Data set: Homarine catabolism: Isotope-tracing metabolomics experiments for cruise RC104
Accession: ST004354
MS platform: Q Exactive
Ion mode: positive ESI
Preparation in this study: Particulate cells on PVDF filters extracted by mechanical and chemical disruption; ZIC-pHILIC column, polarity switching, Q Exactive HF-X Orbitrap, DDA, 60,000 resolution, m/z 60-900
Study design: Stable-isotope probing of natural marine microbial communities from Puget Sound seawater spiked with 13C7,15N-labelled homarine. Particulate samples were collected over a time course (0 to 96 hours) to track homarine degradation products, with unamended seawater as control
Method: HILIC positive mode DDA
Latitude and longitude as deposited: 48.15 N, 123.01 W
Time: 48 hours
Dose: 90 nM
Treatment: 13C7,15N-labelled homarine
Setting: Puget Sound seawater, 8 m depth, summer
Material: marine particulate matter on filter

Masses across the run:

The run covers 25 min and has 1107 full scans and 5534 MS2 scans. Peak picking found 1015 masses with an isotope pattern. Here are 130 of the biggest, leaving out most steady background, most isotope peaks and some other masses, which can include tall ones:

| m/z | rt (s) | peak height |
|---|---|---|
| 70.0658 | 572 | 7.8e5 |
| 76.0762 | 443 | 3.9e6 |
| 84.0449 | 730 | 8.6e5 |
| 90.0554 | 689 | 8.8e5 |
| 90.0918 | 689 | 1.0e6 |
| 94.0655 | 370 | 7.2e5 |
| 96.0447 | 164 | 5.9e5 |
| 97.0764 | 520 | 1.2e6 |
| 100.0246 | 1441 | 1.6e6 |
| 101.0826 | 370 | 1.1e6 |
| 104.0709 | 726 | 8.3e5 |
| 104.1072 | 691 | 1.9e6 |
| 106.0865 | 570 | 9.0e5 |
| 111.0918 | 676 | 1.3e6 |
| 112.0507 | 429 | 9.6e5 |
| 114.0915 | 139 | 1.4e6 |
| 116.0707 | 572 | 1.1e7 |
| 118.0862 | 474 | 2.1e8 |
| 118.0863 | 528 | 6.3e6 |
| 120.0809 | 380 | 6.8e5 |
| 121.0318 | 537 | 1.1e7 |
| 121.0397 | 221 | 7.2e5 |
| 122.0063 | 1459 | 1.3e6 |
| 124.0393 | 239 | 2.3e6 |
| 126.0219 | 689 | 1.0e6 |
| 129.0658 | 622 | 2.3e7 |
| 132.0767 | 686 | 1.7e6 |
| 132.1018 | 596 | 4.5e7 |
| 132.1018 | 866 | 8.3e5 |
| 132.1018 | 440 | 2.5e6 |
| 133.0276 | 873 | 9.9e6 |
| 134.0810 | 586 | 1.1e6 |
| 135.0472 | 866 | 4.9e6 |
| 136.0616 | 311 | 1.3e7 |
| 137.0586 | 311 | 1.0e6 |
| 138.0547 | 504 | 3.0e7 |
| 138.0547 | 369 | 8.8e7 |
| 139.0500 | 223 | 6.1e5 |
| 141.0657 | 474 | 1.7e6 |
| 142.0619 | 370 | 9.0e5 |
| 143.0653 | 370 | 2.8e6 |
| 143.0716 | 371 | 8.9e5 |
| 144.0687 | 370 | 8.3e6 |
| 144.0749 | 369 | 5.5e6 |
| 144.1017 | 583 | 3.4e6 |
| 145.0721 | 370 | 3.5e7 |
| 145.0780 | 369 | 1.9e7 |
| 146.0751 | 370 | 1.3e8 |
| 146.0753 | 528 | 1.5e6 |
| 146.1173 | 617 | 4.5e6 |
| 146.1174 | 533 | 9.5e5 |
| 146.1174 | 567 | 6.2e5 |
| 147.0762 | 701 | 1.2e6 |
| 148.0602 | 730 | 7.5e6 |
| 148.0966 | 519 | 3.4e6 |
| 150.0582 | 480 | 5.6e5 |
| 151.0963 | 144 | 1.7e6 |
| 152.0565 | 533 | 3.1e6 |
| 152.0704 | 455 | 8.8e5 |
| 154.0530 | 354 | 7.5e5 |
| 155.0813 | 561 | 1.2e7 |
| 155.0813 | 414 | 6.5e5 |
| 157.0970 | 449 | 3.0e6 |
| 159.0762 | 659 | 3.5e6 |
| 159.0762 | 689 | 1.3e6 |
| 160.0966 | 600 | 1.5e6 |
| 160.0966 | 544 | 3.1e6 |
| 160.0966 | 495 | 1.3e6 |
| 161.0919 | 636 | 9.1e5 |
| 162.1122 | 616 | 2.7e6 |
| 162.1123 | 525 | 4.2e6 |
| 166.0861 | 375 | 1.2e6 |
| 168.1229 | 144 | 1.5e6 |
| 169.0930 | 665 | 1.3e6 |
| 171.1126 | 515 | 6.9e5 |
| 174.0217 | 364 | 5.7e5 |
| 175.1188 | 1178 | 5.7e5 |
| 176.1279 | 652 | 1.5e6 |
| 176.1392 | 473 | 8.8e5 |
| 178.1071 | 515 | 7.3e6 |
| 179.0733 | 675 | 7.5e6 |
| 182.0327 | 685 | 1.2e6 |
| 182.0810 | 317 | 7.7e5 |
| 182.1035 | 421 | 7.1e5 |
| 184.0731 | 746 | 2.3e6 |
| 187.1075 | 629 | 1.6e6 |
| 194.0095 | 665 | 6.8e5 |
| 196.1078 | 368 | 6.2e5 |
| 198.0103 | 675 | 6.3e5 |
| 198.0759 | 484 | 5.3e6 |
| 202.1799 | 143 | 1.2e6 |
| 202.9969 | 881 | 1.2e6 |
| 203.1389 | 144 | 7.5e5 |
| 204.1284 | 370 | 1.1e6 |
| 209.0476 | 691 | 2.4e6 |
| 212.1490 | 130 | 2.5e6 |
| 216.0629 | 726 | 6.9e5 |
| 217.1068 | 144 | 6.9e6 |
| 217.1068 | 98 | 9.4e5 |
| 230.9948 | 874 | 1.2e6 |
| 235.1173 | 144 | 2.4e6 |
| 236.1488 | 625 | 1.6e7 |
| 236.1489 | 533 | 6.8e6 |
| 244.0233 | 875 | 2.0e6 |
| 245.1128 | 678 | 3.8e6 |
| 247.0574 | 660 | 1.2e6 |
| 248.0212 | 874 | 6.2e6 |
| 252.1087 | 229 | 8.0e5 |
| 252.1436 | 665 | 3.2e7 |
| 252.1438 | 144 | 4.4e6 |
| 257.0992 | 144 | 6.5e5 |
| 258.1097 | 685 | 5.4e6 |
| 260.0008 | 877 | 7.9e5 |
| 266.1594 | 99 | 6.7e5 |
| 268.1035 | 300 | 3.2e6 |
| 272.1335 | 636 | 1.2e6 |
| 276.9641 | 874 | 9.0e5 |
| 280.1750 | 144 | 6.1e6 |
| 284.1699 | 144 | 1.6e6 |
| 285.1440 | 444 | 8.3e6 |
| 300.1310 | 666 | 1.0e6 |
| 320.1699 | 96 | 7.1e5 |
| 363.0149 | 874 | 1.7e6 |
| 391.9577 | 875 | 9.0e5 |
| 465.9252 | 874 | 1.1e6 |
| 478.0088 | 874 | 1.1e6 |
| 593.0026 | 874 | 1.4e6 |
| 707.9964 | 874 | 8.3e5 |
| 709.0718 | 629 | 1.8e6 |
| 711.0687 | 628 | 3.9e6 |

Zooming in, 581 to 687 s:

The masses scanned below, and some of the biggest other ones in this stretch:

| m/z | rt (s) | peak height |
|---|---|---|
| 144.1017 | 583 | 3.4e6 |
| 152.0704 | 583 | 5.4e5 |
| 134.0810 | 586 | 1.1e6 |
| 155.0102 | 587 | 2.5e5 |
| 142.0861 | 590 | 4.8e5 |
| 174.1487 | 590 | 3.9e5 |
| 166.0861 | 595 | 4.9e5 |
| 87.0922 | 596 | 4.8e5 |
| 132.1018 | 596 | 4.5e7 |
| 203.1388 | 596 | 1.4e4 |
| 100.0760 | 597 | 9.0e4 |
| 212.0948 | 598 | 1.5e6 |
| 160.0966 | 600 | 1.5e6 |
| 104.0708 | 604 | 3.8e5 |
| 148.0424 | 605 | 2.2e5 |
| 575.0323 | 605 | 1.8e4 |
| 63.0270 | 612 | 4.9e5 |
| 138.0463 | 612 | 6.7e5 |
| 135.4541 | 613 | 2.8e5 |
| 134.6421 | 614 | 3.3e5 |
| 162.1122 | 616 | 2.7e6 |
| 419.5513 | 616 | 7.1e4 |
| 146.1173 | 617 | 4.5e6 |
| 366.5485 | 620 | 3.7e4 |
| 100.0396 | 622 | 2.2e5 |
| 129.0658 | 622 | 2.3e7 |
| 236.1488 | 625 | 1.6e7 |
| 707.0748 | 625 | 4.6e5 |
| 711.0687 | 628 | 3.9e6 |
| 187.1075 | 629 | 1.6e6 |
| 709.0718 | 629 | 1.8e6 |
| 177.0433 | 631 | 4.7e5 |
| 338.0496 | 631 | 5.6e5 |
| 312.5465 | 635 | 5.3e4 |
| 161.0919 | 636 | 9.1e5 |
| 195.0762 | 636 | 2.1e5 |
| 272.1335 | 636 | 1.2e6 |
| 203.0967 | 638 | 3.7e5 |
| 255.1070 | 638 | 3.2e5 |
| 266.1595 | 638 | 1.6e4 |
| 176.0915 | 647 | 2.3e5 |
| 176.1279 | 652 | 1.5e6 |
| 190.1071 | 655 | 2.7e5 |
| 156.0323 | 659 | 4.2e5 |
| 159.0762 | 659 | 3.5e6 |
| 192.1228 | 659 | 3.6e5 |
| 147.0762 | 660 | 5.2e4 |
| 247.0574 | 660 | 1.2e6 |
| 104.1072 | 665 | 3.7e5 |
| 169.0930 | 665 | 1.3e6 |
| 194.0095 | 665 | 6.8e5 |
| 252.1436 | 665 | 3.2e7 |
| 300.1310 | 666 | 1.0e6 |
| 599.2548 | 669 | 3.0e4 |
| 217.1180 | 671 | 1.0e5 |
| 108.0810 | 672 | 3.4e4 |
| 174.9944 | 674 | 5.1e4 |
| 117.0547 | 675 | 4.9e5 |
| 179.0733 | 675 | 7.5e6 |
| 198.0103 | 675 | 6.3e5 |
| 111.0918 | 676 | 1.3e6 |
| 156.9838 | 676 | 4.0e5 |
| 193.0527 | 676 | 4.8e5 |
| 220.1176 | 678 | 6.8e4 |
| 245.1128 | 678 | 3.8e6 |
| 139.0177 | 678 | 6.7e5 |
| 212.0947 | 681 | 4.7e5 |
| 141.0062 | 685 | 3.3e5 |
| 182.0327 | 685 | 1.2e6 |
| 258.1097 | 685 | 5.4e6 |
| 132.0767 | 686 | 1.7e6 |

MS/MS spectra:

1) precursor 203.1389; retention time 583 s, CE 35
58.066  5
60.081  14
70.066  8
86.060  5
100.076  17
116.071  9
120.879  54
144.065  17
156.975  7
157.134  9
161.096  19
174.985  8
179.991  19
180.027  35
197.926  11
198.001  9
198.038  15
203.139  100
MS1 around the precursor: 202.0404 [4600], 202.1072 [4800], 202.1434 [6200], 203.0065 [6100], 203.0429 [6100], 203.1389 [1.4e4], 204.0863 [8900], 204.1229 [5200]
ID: Ion formula C9H19N2O3+; adduct and structure open. This ion alone may not settle the call. The spectrum may be mixed.

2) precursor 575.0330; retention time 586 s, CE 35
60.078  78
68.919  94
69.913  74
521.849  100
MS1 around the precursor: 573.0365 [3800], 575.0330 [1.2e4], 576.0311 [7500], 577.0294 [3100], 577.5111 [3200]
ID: Reads as inorganic or metal-containing ion. Estimated probability 0.65.

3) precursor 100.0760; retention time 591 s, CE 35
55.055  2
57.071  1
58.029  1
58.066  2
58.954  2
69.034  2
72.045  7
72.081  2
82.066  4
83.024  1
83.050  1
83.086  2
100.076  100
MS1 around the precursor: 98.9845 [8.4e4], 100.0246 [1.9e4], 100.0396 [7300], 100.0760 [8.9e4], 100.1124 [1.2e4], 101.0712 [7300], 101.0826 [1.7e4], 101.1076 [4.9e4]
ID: Ion C5H10NO+, likely [M+H]+ of C5H9NO; structure open. Estimated probability 0.87.
Annotated peaks: 100.076: C5H10NO+ (precursor) | 83.050: C5H7O+ loss of NH3 | 82.066: C5H8N+ loss of H2O | 72.081: C4H10N+ loss of CO | 72.045: C3H6NO+ loss of C2H4 | 69.034: C4H5O+ loss of CH5N | 58.066: C3H8N+ loss of C2H2O | 58.029: C2H4NO+ loss of C3H6 | 57.071: C4H9+ loss of HNCO | 55.055: C4H7+ loss of CH3NO
Possible structures for C5H9NO [M+H]+ (probability): Butyl isocyanate, CCCCN=C=O, p=8% | 4-ethylazetidin-2-one, CCC1CC(=O)N1, p=7% | not listed, p=85%

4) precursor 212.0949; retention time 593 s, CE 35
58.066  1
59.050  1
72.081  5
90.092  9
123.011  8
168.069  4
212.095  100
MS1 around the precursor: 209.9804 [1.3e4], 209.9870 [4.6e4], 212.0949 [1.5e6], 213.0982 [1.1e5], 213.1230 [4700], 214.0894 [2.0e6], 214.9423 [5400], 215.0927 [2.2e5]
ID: Ion formula C7H18NO4S+; adduct and structure open. Estimated probability 1.00.
Annotated peaks: 212.095: C7H18NO4S+ (precursor) | 168.069: C5H14NO3S+ loss of C2H4O | 123.011: C3H7O3S+ loss of C4H11NO | 90.092: C4H12NO+ | 72.081: C4H10N+ | 59.050: C3H7O+ | 58.066: C3H8N+

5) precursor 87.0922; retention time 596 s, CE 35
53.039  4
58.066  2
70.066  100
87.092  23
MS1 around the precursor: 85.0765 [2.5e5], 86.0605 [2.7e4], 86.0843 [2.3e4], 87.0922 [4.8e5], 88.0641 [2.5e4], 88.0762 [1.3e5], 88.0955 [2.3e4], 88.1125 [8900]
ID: Ion C4H11N2+, likely [M+H]+ of C4H10N2; structure open. Estimated probability 0.85.
Annotated peaks: 87.092: C4H11N2+ (precursor) | 70.066: C4H8N+ loss of NH3
Possible structures for C4H10N2 [M+H]+ (probability): 2-methylprop-1-ene-1,1-diamine, CC(C)=C(N)N, p=11% | 1-imino-2-methylpropan-2-amine, CC(C)(N)C=N, p=4% | but-3-ene-1,1-diamine, C=CCC(N)N, p=4% | 2-(methylideneamino)propan-2-amine, C=NC(C)(C)N, p=4% | pyrrolidin-3-amine, NC1CCNC1, p=3% | not listed, p=74%

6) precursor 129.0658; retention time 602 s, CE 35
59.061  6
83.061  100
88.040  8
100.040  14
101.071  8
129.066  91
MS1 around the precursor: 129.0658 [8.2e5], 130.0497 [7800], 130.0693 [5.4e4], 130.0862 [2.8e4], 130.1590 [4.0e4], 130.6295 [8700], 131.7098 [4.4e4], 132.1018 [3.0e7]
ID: Ion C5H9N2O2+, likely [M+H]+ of C5H8N2O2; structure open. Estimated probability 0.85. Class: Carboxylic acids and derivatives.
Annotated peaks: 129.066: C5H9N2O2+ (precursor) | 101.071: C4H9N2O+ loss of CO | 100.040: C4H6NO2+ loss of CH3N | 88.040: C3H6NO2+ loss of C2H3N | 83.061: C4H7N2+ loss of CH2O2 | 59.061: C2H7N2+ loss of C3H2O2
Possible structures for C5H8N2O2 [M+H]+ (probability): 1,2,5,6-tetrahydropyrimidine-6-carboxylic acid, O=C(O)C1CC=NCN1, p=10% | 1,2,3,6-tetrahydropyrazine-2-carboxylic acid, O=C(O)C1CN=CCN1, p=8% | not listed, p=82%

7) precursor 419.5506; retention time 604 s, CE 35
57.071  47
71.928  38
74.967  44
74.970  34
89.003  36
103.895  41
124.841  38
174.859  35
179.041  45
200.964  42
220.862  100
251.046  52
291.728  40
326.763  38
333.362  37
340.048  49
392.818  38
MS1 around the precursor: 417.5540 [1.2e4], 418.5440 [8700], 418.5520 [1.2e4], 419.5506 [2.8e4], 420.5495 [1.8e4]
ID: Reads as inorganic or metal-containing ion. Estimated probability 0.65.

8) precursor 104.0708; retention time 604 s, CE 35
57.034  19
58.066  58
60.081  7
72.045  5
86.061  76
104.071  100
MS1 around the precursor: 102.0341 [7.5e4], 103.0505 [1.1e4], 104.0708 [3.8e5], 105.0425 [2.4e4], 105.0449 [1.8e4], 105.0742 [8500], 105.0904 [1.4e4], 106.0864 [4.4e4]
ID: Tentatively 3-aminoisobutanoic acid, CC(CN)C(=O)O or a related isomer (C4H9NO2, [M+H]+). Estimated probability 0.57.
Annotated peaks: 104.071: C4H10NO2+ (precursor) | 86.061: C4H8NO+ loss of H2O | 72.045: C3H6NO+ loss of CH4O | 60.081: C3H10N+ loss of CO2 | 58.066: C3H8N+ loss of CH2O2 | 57.034: C3H5O+ loss of CH5NO
Possible structures for C4H9NO2 [M+H]+ (probability): 3-aminoisobutanoic acid, CC(CN)C(=O)O, p=34% | not listed, p=66%

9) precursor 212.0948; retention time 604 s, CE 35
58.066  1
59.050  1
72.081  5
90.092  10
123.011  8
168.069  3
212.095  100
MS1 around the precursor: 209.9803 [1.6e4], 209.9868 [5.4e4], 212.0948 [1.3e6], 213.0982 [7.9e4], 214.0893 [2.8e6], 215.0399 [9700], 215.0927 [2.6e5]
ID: Ion formula C7H18NO4S+; adduct and structure open. Estimated probability 1.00. Class: Organic sulfonic acids and derivatives.
Annotated peaks: 212.095: C7H18NO4S+ (precursor) | 168.069: C5H14NO3S+ loss of C2H4O | 123.011: C3H7O3S+ loss of C4H11NO | 90.092: C4H12NO+ | 72.081: C4H10N+ | 59.050: C3H7O+ | 58.066: C3H8N+

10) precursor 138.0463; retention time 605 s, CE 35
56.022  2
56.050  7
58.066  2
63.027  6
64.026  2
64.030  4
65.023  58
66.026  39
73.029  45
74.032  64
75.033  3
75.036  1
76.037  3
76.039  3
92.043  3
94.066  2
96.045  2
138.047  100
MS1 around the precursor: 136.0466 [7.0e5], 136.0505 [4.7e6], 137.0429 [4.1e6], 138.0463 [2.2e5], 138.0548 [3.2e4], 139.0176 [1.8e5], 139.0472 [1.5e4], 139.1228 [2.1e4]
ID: Small ions: 76.039 C2H6NO2+. Formula: undetermined. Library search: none.

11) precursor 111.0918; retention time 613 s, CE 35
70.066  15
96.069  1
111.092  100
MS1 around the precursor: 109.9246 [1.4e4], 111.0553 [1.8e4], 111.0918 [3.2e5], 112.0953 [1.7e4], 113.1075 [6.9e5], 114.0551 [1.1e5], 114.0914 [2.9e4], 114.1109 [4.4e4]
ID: Ion formula C6H11N2+; adduct and structure open. Estimated probability 0.99.
Annotated peaks: 111.092: C6H11N2+ (precursor) | 70.066: C4H8N+ loss of C2H3N

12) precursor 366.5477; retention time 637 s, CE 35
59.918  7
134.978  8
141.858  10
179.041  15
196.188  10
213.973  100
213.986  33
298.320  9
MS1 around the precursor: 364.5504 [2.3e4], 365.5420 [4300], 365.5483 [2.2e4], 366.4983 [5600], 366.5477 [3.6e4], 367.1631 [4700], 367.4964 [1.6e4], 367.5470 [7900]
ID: Reads as inorganic or metal-containing ion. Estimated probability 0.65.

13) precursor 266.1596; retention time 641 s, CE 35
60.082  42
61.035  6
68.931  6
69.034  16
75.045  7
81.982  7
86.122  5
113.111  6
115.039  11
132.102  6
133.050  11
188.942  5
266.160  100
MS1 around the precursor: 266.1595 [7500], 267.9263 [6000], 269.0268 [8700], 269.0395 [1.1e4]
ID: Small ions: 133.050 C5H9O4+, 132.102 C6H14NO2+, 75.045 C3H7O2+, 69.034 C4H5O+. Formula: undetermined. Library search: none.

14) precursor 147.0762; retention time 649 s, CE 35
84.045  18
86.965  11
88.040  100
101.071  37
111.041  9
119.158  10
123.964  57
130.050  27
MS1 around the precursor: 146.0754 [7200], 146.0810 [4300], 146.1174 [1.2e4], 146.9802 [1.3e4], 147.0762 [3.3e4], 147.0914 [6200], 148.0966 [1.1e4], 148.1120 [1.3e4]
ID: Ion C5H11N2O3+, likely [M+H]+ of C5H10N2O3; structure open. Estimated probability 0.96.
Annotated peaks: 130.050: C5H8NO3+ loss of NH3 | 101.071: C4H9N2O+ loss of CH2O2 | 88.040: C3H6NO2+ loss of C2H5NO | 84.045: C4H6NO+ loss of CH5NO2
Possible structures for C5H10N2O3 [M+H]+ (probability): 4-amino-2-(methylamino)-4-oxobutanoic acid, CNC(CC(N)=O)C(=O)O, p=18% | not listed, p=82%

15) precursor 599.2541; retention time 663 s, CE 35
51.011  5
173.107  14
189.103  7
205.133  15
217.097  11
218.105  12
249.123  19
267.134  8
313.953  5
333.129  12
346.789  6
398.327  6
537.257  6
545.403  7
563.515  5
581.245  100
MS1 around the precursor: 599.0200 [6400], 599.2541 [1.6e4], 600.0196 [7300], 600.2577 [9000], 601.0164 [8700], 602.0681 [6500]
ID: Mass differences fit H2O to 581.245. Small ions: 173.107 C11H13N2+. Formula: undetermined. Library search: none.

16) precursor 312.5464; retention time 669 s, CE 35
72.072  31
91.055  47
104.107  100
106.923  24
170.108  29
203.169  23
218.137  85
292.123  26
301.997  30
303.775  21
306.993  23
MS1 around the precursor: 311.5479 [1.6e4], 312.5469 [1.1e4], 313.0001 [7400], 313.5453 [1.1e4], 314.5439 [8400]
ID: Small ions: 104.107 C5H14NO+, 91.055 C7H7+. Commonly read as 104.107 (choline), 91.055 (benzyl or tropylium), though other structures fit. Formula: undetermined. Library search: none.

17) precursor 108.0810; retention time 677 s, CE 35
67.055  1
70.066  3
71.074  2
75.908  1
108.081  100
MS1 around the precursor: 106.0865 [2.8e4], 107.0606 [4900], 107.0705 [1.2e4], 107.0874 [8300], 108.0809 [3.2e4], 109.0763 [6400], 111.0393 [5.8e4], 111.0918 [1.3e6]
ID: Best ion formula, uncertain: C7H10N+. Estimated probability 0.71.
Annotated peaks: 108.081: C7H10N+ (precursor) | 70.066: C4H8N+ loss of C3H2 | 67.055: C5H7+ loss of C2H3N
Possible structures for C7H9N [M+H]+ (probability): 4-(cyclobuten-1-yl)-2,3-dihydroazete, C1=C(C2=NCC2)CC1, p=18% | 1,4-dihydroazocine, C1=CCC=CNC=C1, p=7% | N-methylhexa-1,3,4-trien-1-imine, CC=C=CC=C=NC, p=3% | not listed, p=72%

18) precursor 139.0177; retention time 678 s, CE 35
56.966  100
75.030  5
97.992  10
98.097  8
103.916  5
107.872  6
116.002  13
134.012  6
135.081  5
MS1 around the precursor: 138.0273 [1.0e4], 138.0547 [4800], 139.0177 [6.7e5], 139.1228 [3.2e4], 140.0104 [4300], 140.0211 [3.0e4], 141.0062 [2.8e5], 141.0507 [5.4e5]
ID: Reads as calcium adduct ion (CaC4H7N2O+). This scan alone may not settle the call. Estimated probability 0.91.

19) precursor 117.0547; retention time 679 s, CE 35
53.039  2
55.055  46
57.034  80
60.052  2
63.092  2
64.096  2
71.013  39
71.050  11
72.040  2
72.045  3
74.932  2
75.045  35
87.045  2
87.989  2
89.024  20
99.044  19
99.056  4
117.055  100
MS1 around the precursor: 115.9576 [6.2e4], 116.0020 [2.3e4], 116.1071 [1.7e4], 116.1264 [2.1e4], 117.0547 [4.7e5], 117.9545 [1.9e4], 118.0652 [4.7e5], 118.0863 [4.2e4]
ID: Ion formula C5H9O3+; adduct and structure open. Estimated probability 1.00.
Annotated peaks: 117.055: C5H9O3+ (precursor) | 99.044: C5H7O2+ loss of H2O | 89.024: C3H5O3+ loss of C2H4 | 75.045: C3H7O2+ loss of C2H2O | 71.050: C4H7O+ loss of CH2O2 | 71.013: C3H3O2+ loss of C2H6O | 57.034: C3H5O+ loss of C2H4O2 | 55.055: C4H7+ loss of CH2O3
Possible structures for C5H8O3 [M+H]+ (probability): 4-hydroxyoxan-2-one, O=C1CC(O)CCO1, p=19% | 4-(2-hydroxyethyl)oxetan-2-one, O=C1CC(CCO)O1, p=6% | not listed, p=75%

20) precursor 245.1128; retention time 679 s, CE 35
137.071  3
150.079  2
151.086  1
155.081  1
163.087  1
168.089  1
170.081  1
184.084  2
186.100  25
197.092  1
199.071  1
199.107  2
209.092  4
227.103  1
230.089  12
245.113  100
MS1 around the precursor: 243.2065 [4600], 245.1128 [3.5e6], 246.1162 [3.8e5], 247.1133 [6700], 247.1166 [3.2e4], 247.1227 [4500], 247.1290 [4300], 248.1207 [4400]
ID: [M+H]+ of C10H16N2O5, probably Palythine, COC1=C(NCC(=O)O)CC(O)(CO)CC1=N. Estimated probability 0.79.
Annotated peaks: 245.113: C10H17N2O5+ (precursor) | 230.089: C9H14N2O5+• | 227.103: C10H15N2O4+ loss of H2O | 209.092: C10H13N2O3+ loss of 2 H2O | 199.107: C9H15N2O3+ loss of CH2O2 | 197.092: C9H13N2O3+ loss of CH4O2 | 151.086: C8H11N2O+ loss of C2H6O4 | 137.071: C7H9N2O+
Possible structures for C10H16N2O5 [M+H]+ (probability): Palythine, COC1=C(NCC(=O)O)CC(O)(CO)CC1=N, p=79% | not listed, p=21%

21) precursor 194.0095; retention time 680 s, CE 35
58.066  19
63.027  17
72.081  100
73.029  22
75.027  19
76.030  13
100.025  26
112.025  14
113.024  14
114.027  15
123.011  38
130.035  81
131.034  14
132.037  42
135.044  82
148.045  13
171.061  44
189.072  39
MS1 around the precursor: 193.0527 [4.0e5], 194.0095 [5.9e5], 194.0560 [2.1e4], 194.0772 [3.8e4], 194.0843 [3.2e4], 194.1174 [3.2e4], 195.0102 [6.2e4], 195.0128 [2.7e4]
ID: Formula: undetermined. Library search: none.

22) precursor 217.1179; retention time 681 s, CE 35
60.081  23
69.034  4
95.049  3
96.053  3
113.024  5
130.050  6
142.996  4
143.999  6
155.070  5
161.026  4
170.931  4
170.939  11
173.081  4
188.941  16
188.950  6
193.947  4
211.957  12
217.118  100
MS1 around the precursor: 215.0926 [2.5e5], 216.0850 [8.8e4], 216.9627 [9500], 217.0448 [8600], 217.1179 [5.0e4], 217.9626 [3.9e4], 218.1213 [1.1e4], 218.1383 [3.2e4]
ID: Best ion formula, uncertain: C9H17N2O4+. This ion alone may not settle the call. The spectrum may be mixed.

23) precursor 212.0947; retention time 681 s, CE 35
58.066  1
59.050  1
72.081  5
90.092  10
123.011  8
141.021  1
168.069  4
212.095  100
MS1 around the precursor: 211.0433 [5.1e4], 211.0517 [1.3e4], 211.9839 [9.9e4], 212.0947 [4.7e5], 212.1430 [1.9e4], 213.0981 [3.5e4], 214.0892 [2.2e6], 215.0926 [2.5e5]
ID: Ion formula C7H18NO4S+; adduct and structure open. Estimated probability 1.00. Class: Organic sulfonic acids and derivatives.
Annotated peaks: 212.095: C7H18NO4S+ (precursor) | 168.069: C5H14NO3S+ loss of C2H4O | 141.021: C3H9O4S+ loss of C4H9N | 123.011: C3H7O3S+ loss of C4H11NO | 90.092: C4H12NO+ | 72.081: C4H10N+ | 59.050: C3H7O+ | 58.066: C3H8N+

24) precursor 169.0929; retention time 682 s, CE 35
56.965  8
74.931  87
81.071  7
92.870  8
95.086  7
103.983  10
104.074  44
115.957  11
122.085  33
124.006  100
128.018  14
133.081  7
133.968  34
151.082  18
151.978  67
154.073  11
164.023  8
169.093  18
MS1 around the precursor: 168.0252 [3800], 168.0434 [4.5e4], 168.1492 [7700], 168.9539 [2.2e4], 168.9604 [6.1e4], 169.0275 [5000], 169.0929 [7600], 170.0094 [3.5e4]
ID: Small ions: 95.086 C7H11+. Formula: undetermined. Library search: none. The spectrum may be mixed.

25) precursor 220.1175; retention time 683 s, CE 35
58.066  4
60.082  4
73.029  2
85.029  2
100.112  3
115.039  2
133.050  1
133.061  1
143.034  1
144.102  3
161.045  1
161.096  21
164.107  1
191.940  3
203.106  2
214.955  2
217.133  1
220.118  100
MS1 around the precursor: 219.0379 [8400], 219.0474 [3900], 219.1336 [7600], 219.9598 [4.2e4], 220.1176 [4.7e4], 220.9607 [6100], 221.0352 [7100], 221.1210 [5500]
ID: Ion formula C9H18NO5+; adduct and structure open. This ion alone may not settle the call.

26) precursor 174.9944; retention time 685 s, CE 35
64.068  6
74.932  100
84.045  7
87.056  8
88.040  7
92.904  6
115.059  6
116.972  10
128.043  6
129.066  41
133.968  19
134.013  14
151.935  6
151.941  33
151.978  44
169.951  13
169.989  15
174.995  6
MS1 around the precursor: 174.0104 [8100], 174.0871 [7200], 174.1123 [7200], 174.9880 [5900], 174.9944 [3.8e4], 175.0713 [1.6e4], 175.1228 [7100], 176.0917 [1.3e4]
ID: Reads as inorganic or metal-containing ion. Estimated probability 0.80.

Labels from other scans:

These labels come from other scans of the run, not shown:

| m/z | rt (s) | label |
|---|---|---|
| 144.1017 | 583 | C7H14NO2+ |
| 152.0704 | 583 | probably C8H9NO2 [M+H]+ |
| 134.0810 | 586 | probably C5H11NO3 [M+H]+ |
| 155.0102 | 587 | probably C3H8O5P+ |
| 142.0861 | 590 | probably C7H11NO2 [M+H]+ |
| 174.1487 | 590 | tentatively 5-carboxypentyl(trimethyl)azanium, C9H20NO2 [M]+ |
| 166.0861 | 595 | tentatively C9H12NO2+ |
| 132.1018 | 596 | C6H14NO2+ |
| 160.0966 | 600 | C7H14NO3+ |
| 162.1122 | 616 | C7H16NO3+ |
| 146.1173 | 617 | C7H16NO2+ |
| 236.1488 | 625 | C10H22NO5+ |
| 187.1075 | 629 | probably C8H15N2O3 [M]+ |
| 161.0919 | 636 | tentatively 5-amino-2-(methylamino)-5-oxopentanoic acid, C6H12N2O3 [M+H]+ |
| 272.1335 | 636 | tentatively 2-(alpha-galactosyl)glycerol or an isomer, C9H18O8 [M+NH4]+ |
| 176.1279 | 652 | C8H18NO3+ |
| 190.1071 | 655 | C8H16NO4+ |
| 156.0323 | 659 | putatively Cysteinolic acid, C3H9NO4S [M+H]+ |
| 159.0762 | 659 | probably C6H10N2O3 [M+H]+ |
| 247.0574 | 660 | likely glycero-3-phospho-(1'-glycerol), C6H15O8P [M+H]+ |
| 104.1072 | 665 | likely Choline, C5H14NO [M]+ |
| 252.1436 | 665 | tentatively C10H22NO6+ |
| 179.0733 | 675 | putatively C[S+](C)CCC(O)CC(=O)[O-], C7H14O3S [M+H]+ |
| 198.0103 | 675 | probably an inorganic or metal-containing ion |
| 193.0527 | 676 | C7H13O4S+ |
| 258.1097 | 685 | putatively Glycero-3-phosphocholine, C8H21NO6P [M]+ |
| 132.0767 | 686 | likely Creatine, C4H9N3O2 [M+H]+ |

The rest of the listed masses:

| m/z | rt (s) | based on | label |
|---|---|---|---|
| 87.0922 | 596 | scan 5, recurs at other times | probably C4H10N2 [M+H]+ (perhaps background, or a peak's tail) |
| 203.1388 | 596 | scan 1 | probably C9H19N2O3+ (the spectrum may be mixed) |
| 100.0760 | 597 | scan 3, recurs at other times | probably C5H9NO [M+H]+ (perhaps background, or a peak's tail) |
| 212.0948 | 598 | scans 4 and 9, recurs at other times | C7H18NO4S+ (perhaps background, or a peak's tail) |
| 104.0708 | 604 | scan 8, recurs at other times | tentatively 3-aminoisobutanoic acid or an isomer, C4H9NO2 [M+H]+ (perhaps background, or a peak's tail) |
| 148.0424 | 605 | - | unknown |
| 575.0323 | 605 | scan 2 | probably an inorganic or metal-containing ion |
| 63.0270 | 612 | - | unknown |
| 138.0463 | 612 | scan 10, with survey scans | probably an isotope peak of 135.0472 |
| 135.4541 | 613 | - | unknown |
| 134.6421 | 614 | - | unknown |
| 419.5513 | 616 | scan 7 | probably an inorganic or metal-containing ion |
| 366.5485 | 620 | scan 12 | probably an inorganic or metal-containing ion |
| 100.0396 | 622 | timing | probably an in-source fragment of the molecule that gives 129.0658 (C5H8N2O2) |
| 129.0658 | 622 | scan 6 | probably C5H8N2O2 [M+H]+ |
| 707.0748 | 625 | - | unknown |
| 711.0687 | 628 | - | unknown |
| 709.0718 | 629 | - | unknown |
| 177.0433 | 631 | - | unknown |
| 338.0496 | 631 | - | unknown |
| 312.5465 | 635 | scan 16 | unknown |
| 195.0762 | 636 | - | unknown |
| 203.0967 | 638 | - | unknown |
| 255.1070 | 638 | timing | probably [M+H]+ of the molecule that gives 272.1335 (tentatively 2-(alpha-galactosyl)glycerol or an isomer) |
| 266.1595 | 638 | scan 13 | unknown |
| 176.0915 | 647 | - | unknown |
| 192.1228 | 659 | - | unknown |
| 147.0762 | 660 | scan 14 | probably C5H10N2O3 [M+H]+ |
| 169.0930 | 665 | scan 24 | unknown |
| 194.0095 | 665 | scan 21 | unknown |
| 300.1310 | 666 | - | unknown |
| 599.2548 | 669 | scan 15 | unknown |
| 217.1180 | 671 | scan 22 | tentatively C9H17N2O4+ (the spectrum may be mixed) |
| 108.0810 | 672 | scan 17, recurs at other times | tentatively C7H10N+ (perhaps background, or a peak's tail) |
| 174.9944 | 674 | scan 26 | probably an inorganic or metal-containing ion |
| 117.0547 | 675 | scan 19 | C5H9O3+ |
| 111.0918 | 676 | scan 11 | C6H11N2+ |
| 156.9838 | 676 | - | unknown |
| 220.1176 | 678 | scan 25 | probably C9H18NO5+ |
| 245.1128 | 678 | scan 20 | likely Palythine, C10H16N2O5 [M+H]+ |
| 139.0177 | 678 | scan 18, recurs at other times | probably a calcium adduct ion (perhaps background, or a peak's tail) |
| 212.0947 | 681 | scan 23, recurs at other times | C7H18NO4S+ (perhaps background, or a peak's tail) |
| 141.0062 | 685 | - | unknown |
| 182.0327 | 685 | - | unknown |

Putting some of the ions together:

- At 622 s, 2 masses probably come from one molecule, C5H8N2O2: 129.0658 [M+H]+ and 100.0396 fragment.
- At 636 s, 2 masses probably come from one molecule, tentatively 2-(alpha-galactosyl)glycerol or an isomer (C9H18O8): 272.1335 [M+NH4]+ and 255.1070 [M+H]+.